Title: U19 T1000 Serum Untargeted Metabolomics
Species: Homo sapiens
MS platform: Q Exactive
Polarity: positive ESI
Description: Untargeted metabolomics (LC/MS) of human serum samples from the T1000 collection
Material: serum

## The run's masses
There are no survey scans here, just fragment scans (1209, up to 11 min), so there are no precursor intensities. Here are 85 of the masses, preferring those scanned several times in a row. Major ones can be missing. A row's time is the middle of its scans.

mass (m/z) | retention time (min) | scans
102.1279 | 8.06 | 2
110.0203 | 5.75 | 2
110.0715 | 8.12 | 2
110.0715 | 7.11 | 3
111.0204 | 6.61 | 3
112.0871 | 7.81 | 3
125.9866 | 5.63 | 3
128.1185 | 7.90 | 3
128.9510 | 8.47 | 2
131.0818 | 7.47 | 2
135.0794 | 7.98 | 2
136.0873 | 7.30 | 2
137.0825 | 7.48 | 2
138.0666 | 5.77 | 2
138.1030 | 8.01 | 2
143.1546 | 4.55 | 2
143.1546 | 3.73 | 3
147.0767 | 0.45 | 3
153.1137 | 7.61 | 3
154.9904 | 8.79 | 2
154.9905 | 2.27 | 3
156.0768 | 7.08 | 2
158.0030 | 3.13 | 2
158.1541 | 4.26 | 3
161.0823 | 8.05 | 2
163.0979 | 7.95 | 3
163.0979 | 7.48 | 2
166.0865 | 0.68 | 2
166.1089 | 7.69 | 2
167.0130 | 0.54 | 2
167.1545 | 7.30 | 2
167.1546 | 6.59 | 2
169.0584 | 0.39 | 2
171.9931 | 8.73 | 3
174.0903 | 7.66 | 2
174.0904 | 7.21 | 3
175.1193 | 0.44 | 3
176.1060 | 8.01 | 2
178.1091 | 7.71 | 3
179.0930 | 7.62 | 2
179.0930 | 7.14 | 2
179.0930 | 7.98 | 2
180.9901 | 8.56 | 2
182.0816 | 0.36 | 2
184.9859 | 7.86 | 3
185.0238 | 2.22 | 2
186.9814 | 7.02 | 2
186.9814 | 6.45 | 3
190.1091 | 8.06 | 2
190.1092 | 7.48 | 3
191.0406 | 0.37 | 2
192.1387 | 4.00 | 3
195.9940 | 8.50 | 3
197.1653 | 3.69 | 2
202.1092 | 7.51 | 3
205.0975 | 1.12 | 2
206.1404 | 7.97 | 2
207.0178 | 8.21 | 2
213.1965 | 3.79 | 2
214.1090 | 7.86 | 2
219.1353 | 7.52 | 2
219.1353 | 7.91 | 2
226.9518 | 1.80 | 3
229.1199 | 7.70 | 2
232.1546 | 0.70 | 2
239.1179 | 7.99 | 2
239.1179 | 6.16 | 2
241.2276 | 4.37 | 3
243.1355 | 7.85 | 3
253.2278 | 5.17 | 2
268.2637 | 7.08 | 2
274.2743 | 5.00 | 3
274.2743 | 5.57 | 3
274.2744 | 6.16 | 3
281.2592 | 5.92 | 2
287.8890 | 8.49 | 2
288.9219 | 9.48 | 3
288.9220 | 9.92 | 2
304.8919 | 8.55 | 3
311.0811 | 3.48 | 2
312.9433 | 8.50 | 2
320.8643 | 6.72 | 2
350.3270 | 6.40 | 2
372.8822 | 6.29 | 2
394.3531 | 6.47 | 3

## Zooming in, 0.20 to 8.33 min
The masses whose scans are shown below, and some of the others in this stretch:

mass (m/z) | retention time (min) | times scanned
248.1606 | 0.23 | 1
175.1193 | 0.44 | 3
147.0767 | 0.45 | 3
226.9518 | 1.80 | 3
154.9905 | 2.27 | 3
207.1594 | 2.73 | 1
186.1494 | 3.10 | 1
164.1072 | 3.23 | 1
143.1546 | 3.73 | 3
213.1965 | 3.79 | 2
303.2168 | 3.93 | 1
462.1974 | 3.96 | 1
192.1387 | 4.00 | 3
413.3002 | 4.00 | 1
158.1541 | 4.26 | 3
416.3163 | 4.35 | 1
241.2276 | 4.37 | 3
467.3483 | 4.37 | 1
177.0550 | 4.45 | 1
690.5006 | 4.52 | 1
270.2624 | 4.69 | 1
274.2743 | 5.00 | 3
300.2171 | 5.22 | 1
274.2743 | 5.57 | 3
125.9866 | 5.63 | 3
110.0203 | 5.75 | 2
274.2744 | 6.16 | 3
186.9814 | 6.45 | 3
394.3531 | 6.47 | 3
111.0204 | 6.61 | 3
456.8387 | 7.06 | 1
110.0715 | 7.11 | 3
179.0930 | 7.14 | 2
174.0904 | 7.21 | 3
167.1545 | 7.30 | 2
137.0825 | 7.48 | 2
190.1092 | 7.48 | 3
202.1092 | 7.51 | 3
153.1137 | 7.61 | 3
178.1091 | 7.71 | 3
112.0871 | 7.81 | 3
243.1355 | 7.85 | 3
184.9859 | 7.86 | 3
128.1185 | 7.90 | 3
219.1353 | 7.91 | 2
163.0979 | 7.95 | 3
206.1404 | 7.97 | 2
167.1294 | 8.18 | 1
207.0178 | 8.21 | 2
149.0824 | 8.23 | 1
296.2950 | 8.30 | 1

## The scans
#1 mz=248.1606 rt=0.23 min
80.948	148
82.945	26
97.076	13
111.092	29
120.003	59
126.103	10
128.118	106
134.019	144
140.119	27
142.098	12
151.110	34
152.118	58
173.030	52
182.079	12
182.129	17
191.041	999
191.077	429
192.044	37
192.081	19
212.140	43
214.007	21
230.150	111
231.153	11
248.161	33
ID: Neutral losses: H2O to 230.150. By mass alone: 128.118 C6H14N3+.

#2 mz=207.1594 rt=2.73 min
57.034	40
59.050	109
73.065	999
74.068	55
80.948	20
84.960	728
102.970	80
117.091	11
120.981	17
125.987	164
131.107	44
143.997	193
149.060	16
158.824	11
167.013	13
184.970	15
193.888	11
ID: C10H23O4+; most likely C10H22O4 as [M+H]+. No structure assigned. Likely class: Organooxygen compounds.
Peak formulas, by exact mass: m/z 59.050 C3H7O+ (loss of C7H16O3); m/z 73.065 C4H9O+ (loss of C6H14O3); m/z 131.107 C7H15O2+ (loss of C3H8O2)
Possible structures for C10H22O4 [M+H]+ (probability): COCC(C)OCC(C)OCC(C)O (0.48); 2-[2-(2-methoxypropoxy)propoxy]propan-1-ol, COC(C)COC(C)COC(C)CO (0.11); 2-[1-(1-methoxypropan-2-yloxy)propan-2-yloxy]propan-1-ol, COCC(C)OCC(C)OC(C)CO (0.04); 1-[1-(2-methoxypropoxy)propan-2-yloxy]propan-2-ol, COC(C)COCC(C)OCC(C)O (0.04); something else (0.33)

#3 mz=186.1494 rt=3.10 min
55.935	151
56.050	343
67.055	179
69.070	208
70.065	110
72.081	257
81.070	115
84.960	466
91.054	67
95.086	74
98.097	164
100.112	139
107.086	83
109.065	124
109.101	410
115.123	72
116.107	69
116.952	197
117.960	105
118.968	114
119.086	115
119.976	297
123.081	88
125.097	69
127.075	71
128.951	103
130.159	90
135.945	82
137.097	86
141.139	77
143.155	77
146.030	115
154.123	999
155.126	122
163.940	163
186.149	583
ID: C10H20NO2+; most likely C10H19NO2 as [M+H]+. No structure assigned.
Peak formulas, by exact mass: m/z 56.050 C3H6N+ (loss of C7H14O2); m/z 67.055 C5H7+ (loss of C5H13NO2); m/z 69.070 C5H9+ (loss of C5H11NO2); m/z 70.065 C4H8N+ (loss of C6H12O2); m/z 72.081 C4H10N+ (loss of C6H10O2); m/z 81.070 C6H9+ (loss of C4H11NO2); m/z 91.054 C7H7+; m/z 95.086 C7H11+ (loss of C3H9NO2); m/z 98.097 C6H12N+ (loss of C4H8O2); m/z 100.112 C6H14N+ (loss of C4H6O2); m/z 107.086 C8H11+; m/z 109.065 C7H9O+; m/z 109.101 C8H13+ (loss of C2H7NO2); m/z 116.107 C6H14NO+ (loss of C4H6O); m/z 119.086 C9H11+; m/z 123.081 C8H11O+; m/z 125.097 C8H13O+ (loss of C2H7NO); m/z 127.075 C7H11O2+ (loss of C3H9N); m/z 130.159 C8H20N+ (loss of C2O2); m/z 137.097 C9H13O+; m/z 154.123 C9H16NO+ (loss of CH4O); m/z 186.149 C10H20NO2+ precursor
Possible structures for C10H19NO2 [M+H]+ (probability): methyl 2-[1-(aminomethyl)cyclohexyl]acetate, COC(=O)CC1(CN)CCCCC1 (0.23); something else (0.77)

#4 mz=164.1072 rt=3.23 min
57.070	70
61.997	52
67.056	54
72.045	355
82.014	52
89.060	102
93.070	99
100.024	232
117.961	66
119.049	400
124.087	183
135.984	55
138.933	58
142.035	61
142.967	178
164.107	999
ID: Ion formula C10H14NO+; adduct and structure open. A better scan would help confirm this.

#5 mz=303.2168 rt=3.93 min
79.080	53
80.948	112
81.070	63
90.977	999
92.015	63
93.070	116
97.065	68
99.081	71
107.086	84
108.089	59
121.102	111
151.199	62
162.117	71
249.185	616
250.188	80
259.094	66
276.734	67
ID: Neutral losses: 3 H2O to 249.185. By mass alone: 99.081 C6H11O+, 97.065 C6H9O+, 93.070 C7H9+, 81.070 C6H9+.

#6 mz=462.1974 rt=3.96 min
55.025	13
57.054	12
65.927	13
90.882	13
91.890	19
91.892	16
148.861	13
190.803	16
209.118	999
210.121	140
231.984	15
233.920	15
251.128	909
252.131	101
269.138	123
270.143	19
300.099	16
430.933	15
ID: C20H32NO11+; most likely C20H28O11 as [M+NH4]+. No structure assigned.
Peak formulas, by exact mass: m/z 209.118 C12H17O3+; m/z 251.128 C14H19O4+; m/z 269.138 C14H21O5+ (loss of C6H11NO6)

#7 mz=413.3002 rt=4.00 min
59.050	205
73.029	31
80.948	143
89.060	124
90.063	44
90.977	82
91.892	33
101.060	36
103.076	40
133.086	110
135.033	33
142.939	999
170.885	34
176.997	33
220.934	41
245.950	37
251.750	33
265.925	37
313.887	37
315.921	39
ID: By mass alone: 133.086 C6H13O3+, 89.060 C4H9O2+, 59.050 C3H7O+.

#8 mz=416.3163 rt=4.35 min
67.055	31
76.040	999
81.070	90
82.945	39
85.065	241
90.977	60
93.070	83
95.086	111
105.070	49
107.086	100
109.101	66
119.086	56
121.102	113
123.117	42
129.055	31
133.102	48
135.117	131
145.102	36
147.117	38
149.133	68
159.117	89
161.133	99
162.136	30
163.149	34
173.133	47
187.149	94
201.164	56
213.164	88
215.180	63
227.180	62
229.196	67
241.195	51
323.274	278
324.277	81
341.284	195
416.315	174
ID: Ion formula C26H42NO3+; adduct and structure open. Likely class: Steroids and steroid derivatives.
Peak formulas, by exact mass: m/z 76.040 C2H6NO2+; m/z 81.070 C6H9+; m/z 85.065 C5H9O+; m/z 93.070 C7H9+; m/z 95.086 C7H11+; m/z 105.070 C8H9+; m/z 107.086 C8H11+; m/z 109.101 C8H13+; m/z 119.086 C9H11+; m/z 121.102 C9H13+; m/z 123.117 C9H15+; m/z 133.102 C10H13+; m/z 135.117 C10H15+; m/z 149.133 C11H17+; m/z 159.117 C12H15+; m/z 161.133 C12H17+; m/z 173.133 C13H17+; m/z 187.149 C14H19+; m/z 201.164 C15H21+; m/z 213.164 C16H21+; m/z 215.180 C16H23+; m/z 227.180 C17H23+ (loss of C9H19NO3); m/z 229.196 C17H25+ (loss of C9H17NO3); m/z 241.195 C18H25+ (loss of C8H17NO3); m/z 323.274 C24H35+ (loss of C2H7NO3); m/z 341.284 C24H37O+ (loss of C2H5NO2); m/z 416.315 C26H42NO3+ precursor

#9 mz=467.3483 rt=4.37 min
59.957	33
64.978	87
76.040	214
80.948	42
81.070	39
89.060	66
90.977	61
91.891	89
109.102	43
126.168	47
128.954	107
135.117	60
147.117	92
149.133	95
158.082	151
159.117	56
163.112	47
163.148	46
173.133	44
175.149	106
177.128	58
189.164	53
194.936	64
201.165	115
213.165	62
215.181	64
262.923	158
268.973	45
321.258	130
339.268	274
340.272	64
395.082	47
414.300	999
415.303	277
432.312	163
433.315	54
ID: Formula C26H43NO5, ion [M+NH4]+. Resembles Glycoursodeoxycholic acid (CC(CCC(=O)NCC(=O)O)C1CCC2C3C(O)CC4CC(O)CCC4(C)C3CCC12C) but not peak for peak; possibly an isomer. Compound class: Lipids and lipid-like molecules > Steroids and steroid derivatives.
Peak formulas, by exact mass: m/z 76.040 C2H6NO2+; m/z 81.070 C6H9+; m/z 109.102 C8H13+; m/z 147.117 C11H15+; m/z 149.133 C11H17+; m/z 158.082 C7H12NO3+; m/z 159.117 C12H15+; m/z 163.112 C11H15O+; m/z 175.149 C13H19+; m/z 177.128 C12H17O+; m/z 189.164 C14H21+; m/z 201.165 C15H21+; m/z 213.165 C16H21+; m/z 215.181 C16H23+; m/z 321.258 C24H33+; m/z 339.268 C24H35O+; m/z 414.300 C26H40NO3+ (loss of 2 H2O + NH3); m/z 432.312 C26H42NO4+ (loss of H2O + NH3)

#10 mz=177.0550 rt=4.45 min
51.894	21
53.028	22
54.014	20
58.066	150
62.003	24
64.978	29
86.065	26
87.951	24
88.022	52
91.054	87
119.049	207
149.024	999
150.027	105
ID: Ion formula C10H9O3+; adduct and structure open. May be an in-source fragment.
Peak formulas, by exact mass: m/z 91.054 C7H7+ (loss of C3H2O3); m/z 119.049 C8H7O+ (loss of C2H2O2); m/z 149.024 C8H5O3+ (loss of C2H4)

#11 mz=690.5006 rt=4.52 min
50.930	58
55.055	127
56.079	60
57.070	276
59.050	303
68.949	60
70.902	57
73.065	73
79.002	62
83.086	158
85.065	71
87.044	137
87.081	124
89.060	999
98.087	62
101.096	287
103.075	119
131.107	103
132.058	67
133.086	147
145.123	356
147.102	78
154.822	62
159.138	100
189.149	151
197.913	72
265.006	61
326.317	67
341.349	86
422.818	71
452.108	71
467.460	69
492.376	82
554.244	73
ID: C33H72NO13+; most likely C33H68O13 as [M+NH4]+. No structure assigned. Likely class: Organooxygen compounds.
Peak formulas, by exact mass: m/z 55.055 C4H7+; m/z 57.070 C4H9+; m/z 59.050 C3H7O+; m/z 73.065 C4H9O+; m/z 83.086 C6H11+; m/z 85.065 C5H9O+; m/z 87.044 C4H7O2+; m/z 87.081 C5H11O+; m/z 89.060 C4H9O2+; m/z 101.096 C6H13O+; m/z 103.075 C5H11O2+; m/z 131.107 C7H15O2+; m/z 133.086 C6H13O3+; m/z 145.123 C8H17O2+; m/z 147.102 C7H15O3+; m/z 159.138 C9H19O2+; m/z 189.149 C10H21O3+

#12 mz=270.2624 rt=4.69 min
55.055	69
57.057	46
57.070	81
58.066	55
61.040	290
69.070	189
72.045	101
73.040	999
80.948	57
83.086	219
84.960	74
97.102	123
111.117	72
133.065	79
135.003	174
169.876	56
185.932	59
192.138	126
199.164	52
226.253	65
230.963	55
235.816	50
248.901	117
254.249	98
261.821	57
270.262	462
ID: Best ion formula, uncertain: C16H33N2O+. The selected precursor is its M+1 isotope peak.

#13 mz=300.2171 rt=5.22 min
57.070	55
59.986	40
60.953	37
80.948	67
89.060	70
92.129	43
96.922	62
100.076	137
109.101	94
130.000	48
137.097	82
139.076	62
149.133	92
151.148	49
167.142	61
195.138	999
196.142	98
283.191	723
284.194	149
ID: Ion formula C16H30NO4+; adduct and structure open.
Peak formulas, by exact mass: m/z 57.070 C4H9+; m/z 109.101 C8H13+ (loss of C8H17NO4); m/z 137.097 C9H13O+ (loss of C7H17NO3); m/z 139.076 C8H11O2+ (loss of C8H19NO2); m/z 149.133 C11H17+ (loss of C5H13NO4); m/z 151.148 C11H19+ (loss of C5H11NO4); m/z 195.138 C12H19O2+ (loss of C4H11NO2); m/z 283.191 C16H27O4+ (loss of NH3)

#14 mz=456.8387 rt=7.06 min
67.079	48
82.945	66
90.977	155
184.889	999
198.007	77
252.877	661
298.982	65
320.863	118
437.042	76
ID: Reads as inorganic or metal-containing ion.

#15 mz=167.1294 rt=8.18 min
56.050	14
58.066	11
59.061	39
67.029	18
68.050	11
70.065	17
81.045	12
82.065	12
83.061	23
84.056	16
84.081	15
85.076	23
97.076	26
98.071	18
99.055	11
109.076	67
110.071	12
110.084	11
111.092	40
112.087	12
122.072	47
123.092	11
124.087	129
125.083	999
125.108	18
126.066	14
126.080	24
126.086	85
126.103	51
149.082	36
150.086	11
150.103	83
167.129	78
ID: Ion formula C8H15N4+; adduct and structure open.
Peak formulas, by exact mass: m/z 109.076 C6H9N2+ (loss of C2H6N2); m/z 111.092 C6H11N2+ (loss of C2H4N2); m/z 122.072 C6H8N3+ (loss of C2H7N); m/z 124.087 C6H10N3+ (loss of C2H5N); m/z 125.083 C5H9N4+ (loss of C3H6); m/z 126.103 C6H12N3+ (loss of C2H3N); m/z 150.103 C8H12N3+ (loss of NH3); m/z 167.129 C8H15N4+ precursor

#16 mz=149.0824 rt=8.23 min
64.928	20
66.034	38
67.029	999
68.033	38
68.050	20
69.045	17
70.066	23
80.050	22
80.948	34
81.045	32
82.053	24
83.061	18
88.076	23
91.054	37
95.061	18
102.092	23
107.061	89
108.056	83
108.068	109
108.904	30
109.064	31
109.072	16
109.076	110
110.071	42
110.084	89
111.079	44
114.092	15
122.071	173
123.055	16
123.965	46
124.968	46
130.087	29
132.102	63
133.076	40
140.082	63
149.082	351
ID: C7H9N4+; most likely C7H8N4 as [M+H]+. No structure assigned.
Peak formulas, by exact mass: m/z 67.029 C3H3N2+ (loss of C4H6N2); m/z 107.061 C6H7N2+ (loss of CH2N2); m/z 108.056 C5H6N3+ (loss of C2H3N); m/z 108.068 C6H8N2+•; m/z 109.076 C6H9N2+ (loss of CN2); m/z 110.071 C5H8N3+ (loss of C2HN); m/z 122.071 C6H8N3+ (loss of HCN); m/z 149.082 C7H9N4+ precursor
Possible structures for C7H8N4 [M+H]+ (probability): (2,6-dimethylpyrimidin-4-yl)cyanamide, Cc1cc(NC#N)nc(C)n1 (0.40); (4,6-Dimethylpyrimidin-2-yl)cyanamide, Cc1cc(C)nc(NC#N)n1 (0.14); 5,7-dimethyl-[1,2,4]triazolo[1,5-a]pyrimidine, Cc1cc(C)n2ncnc2n1 (0.10); something else (0.36)

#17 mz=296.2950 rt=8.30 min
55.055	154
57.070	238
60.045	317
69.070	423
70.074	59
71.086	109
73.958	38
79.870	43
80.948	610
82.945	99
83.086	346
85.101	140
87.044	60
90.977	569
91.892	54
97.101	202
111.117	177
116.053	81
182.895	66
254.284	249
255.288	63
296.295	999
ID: Ion formula C19H38NO+; adduct and structure open.
Peak formulas, by exact mass: m/z 55.055 C4H7+; m/z 57.070 C4H9+; m/z 60.045 C2H6NO+; m/z 69.070 C5H9+; m/z 71.086 C5H11+; m/z 83.086 C6H11+; m/z 85.101 C6H13+; m/z 97.101 C7H13+ (loss of C12H25NO); m/z 111.117 C8H15+ (loss of C11H23NO); m/z 254.284 C17H36N+ (loss of C2H2O); m/z 296.295 C19H38NO+ precursor

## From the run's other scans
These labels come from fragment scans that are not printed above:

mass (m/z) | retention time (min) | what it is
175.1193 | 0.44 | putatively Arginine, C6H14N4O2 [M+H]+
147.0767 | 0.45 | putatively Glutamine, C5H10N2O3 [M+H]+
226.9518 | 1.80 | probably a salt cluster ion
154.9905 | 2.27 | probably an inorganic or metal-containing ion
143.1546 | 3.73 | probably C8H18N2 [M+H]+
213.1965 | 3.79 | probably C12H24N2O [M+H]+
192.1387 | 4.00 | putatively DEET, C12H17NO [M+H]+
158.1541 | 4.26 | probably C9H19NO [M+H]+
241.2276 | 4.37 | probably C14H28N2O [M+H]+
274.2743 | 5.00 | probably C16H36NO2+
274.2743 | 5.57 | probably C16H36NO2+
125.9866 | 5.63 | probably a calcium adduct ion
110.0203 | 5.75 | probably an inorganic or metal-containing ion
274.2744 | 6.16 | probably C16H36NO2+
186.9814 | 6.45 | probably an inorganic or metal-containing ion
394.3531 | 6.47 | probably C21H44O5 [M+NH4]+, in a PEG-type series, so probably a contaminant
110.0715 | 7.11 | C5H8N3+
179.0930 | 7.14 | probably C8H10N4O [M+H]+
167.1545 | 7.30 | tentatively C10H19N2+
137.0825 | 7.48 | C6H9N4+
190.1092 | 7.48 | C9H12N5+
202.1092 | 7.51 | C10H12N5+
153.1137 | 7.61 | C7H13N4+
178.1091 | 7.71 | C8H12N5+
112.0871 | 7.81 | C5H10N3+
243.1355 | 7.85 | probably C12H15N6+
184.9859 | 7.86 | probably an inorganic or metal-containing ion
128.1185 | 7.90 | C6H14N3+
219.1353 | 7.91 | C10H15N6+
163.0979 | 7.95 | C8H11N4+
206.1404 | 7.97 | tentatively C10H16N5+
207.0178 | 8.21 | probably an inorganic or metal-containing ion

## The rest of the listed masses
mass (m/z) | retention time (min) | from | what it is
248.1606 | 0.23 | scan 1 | no label
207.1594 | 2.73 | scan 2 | probably C10H22O4 [M+H]+
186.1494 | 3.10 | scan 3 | probably C10H19NO2 [M+H]+
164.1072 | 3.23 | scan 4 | probably C10H14NO+
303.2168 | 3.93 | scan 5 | no label
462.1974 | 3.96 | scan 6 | probably C20H28O11 [M+NH4]+
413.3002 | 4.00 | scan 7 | no label
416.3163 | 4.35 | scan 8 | C26H42NO3+
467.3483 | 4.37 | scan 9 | tentatively Glycoursodeoxycholic acid or an isomer, C26H43NO5 [M+NH4]+
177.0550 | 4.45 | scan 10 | probably C10H9O3+
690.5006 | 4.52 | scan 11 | probably C33H68O13 [M+NH4]+
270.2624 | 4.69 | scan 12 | perhaps an isotope peak of C16H33N2O+
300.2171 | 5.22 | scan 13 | C16H30NO4+
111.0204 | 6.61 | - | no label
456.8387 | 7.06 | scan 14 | probably an inorganic or metal-containing ion
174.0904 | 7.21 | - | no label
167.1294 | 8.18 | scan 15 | C8H15N4+
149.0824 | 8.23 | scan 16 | probably C7H8N4 [M+H]+
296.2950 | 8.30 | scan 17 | C19H38NO+